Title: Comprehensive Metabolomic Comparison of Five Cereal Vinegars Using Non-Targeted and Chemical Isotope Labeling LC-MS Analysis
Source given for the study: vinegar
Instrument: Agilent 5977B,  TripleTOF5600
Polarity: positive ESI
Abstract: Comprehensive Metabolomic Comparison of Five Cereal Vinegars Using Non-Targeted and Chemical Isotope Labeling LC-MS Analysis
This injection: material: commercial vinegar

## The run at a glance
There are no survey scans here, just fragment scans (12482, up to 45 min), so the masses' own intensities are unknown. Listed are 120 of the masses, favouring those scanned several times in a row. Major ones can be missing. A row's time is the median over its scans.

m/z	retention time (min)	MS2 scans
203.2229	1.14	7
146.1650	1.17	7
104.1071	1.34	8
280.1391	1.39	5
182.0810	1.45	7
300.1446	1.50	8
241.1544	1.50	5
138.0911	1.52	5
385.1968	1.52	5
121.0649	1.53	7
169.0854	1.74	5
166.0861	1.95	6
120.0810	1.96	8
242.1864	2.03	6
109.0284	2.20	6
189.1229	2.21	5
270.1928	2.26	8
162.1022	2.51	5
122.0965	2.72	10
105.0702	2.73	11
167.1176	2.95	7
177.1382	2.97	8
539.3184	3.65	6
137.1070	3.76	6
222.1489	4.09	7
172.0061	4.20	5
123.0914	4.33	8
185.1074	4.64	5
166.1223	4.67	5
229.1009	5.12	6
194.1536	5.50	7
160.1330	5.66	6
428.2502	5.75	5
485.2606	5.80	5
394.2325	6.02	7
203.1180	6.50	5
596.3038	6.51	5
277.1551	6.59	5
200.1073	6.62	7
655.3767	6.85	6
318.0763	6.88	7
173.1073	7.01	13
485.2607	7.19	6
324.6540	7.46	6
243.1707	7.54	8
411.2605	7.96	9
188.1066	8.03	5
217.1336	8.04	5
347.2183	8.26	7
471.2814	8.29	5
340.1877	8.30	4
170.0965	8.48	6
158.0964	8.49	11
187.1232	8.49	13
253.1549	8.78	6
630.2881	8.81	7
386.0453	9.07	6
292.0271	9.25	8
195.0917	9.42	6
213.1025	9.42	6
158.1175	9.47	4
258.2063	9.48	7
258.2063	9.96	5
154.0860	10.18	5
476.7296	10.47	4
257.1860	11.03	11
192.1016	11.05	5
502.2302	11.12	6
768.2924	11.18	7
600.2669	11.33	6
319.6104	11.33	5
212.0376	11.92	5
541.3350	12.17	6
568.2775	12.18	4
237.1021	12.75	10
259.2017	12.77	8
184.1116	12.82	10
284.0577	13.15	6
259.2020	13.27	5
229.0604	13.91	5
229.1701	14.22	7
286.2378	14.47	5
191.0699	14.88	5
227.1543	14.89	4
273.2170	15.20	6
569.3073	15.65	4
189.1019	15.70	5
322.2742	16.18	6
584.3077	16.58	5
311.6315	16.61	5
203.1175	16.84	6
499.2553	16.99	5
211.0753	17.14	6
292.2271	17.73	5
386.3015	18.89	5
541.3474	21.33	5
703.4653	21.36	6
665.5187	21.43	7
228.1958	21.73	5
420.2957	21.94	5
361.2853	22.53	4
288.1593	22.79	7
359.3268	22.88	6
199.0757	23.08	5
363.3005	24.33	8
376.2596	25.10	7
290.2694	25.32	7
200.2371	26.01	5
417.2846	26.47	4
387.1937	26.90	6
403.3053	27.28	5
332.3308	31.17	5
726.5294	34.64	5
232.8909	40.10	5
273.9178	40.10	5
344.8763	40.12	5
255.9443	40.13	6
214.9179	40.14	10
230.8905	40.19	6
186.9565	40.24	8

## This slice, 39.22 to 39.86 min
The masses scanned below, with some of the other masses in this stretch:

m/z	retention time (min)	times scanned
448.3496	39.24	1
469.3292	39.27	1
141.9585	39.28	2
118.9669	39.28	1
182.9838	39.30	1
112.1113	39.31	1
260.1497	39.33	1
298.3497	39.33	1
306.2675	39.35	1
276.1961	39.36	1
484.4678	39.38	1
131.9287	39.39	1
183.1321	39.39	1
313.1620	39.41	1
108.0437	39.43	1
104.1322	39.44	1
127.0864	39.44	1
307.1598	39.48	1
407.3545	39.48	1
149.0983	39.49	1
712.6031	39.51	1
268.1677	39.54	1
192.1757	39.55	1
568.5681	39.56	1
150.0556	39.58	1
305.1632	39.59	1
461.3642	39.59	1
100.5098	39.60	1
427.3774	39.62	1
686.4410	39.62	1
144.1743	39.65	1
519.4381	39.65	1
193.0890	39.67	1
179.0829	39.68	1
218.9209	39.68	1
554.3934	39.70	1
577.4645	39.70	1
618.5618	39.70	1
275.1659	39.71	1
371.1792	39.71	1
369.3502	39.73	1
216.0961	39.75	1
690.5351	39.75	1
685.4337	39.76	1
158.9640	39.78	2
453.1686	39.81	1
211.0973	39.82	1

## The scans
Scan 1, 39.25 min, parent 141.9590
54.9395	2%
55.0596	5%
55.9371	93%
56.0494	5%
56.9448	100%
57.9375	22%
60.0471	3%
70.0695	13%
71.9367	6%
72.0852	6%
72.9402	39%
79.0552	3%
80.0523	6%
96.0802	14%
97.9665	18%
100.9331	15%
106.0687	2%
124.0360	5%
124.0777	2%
Likely inorganic or metal-containing ion. Confidence 0.80.

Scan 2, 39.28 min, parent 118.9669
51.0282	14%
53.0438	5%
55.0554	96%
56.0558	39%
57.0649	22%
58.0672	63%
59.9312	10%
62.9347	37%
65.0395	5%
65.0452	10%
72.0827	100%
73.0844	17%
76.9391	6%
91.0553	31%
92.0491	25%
Unknown.

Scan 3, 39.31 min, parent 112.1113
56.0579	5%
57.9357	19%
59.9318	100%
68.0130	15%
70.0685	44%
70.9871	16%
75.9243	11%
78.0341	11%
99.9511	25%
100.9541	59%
No annotation.

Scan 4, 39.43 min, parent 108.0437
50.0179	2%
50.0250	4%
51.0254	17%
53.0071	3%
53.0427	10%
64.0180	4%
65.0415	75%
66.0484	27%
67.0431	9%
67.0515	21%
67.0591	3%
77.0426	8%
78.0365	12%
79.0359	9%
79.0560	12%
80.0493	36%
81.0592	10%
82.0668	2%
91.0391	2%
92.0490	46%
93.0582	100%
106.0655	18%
Best ion formula, uncertain: C6H6NO+. The call may need more than this one scan. Some main peaks are unassigned, so the spectrum may be mixed.

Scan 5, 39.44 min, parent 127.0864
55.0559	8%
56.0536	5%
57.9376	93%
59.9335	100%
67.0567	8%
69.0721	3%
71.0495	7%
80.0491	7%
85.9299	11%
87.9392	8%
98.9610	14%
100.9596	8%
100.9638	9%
Best ion formula, uncertain: C6H11N2O+. Some main peaks are unassigned, so the spectrum may be mixed.

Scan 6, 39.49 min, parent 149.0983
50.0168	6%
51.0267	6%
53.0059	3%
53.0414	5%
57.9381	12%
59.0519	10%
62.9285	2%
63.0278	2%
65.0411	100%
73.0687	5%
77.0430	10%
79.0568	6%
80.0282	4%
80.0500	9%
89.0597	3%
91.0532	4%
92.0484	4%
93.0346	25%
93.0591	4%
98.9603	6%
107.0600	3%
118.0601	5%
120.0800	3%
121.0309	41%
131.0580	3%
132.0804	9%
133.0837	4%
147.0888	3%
By mass alone: 93.0346 C6H5O+.

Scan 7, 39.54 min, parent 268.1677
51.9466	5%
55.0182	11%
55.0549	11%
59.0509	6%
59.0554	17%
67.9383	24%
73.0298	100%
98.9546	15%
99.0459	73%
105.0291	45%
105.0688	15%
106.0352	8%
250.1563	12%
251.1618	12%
By mass alone: 55.0549 C4H7+, 55.0182 C3H3O+.

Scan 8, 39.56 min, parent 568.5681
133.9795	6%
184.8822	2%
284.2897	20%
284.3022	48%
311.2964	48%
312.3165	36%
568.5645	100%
Best ion formula, uncertain: C36H74NO3+.

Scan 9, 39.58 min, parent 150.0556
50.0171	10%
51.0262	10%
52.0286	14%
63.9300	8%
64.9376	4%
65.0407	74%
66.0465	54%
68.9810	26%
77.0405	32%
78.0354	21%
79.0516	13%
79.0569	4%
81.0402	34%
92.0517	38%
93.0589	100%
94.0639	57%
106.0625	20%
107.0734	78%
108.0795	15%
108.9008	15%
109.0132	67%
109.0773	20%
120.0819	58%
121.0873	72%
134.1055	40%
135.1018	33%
No confident match or formula.

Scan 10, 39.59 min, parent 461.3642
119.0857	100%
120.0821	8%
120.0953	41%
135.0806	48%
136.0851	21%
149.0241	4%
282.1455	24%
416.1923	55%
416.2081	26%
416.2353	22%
By mass alone: 120.0821 C8H10N+, 119.0857 C9H11+.

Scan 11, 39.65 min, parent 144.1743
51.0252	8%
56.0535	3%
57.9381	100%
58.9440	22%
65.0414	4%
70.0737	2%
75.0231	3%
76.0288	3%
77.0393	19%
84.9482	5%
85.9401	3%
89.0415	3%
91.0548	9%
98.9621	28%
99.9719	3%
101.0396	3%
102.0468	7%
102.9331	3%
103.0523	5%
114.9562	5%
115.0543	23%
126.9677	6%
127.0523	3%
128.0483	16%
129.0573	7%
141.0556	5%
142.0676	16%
No annotation.

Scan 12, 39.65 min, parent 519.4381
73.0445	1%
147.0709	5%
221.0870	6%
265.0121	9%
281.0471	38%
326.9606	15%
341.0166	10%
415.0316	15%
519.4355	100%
Likely siloxane background ion. Confidence 0.95.

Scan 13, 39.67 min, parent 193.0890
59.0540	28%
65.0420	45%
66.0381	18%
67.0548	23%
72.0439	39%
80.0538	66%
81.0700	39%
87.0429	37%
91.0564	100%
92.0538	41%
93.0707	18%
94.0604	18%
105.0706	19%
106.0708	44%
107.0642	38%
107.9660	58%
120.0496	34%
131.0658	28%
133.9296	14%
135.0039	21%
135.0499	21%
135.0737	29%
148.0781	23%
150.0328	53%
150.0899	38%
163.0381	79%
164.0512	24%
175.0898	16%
No annotation.

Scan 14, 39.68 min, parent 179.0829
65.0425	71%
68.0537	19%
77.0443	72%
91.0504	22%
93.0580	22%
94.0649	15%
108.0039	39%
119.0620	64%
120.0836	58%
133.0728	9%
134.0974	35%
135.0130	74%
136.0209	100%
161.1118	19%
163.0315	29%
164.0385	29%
Mass differences fit C2H4O2 to 119.0620. By mass alone: 94.0649 C6H8N+.

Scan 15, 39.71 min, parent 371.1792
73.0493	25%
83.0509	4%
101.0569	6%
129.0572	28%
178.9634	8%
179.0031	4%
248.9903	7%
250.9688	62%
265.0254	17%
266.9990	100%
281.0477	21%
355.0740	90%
Likely siloxane background ion. Confidence 0.95.

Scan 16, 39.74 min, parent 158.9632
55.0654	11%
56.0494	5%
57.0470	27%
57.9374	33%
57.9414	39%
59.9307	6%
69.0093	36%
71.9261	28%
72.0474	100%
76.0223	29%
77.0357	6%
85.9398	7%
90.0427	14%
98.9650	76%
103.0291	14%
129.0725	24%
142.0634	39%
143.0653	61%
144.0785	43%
Not annotated.

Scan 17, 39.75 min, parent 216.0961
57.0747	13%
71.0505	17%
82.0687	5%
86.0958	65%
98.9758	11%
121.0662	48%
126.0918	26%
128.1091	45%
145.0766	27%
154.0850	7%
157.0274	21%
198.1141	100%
By mass alone: 86.0958 C5H12N+.

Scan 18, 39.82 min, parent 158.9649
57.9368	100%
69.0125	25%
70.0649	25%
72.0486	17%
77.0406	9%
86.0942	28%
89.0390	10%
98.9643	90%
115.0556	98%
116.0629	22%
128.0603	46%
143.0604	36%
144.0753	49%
No annotation.

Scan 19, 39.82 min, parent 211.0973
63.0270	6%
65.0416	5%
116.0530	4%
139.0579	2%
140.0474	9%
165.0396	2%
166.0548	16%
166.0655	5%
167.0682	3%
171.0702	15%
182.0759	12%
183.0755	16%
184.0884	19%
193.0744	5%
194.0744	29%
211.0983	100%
Ion C12H11N4+, likely [M+H]+ of C12H10N4; structure open.

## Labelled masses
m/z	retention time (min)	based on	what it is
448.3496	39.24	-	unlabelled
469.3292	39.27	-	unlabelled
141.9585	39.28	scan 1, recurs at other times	probably an inorganic or metal-containing ion (perhaps background, or a peak's tail)
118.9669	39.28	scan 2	unlabelled
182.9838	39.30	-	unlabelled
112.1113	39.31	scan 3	unlabelled
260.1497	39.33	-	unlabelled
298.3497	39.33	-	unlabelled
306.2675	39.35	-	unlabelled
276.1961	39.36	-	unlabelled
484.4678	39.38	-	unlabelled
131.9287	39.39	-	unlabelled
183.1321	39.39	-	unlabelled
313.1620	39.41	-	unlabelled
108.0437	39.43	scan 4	tentatively C6H6NO+ (the spectrum may be mixed)
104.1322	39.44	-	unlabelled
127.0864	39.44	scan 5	tentatively C6H11N2O+ (the spectrum may be mixed)
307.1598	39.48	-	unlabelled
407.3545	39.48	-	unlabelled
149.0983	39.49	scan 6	unlabelled
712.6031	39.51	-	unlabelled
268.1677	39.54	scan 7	unlabelled
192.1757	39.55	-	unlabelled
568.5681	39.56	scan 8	tentatively C36H74NO3+
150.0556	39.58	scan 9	unlabelled
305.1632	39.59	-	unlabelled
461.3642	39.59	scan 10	unlabelled
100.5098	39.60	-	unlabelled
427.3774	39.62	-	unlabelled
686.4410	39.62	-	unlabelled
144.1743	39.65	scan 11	unlabelled
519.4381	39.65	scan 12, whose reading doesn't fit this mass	unlabelled
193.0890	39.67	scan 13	unlabelled
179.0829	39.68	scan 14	unlabelled
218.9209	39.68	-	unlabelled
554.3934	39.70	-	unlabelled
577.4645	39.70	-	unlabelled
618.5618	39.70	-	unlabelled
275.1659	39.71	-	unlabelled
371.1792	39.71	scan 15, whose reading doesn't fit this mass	unlabelled
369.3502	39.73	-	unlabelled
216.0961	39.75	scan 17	unlabelled
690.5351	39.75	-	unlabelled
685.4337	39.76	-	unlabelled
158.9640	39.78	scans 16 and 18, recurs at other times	unlabelled (perhaps background, or a peak's tail)
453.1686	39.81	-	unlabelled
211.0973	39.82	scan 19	probably C12H10N4 [M+H]+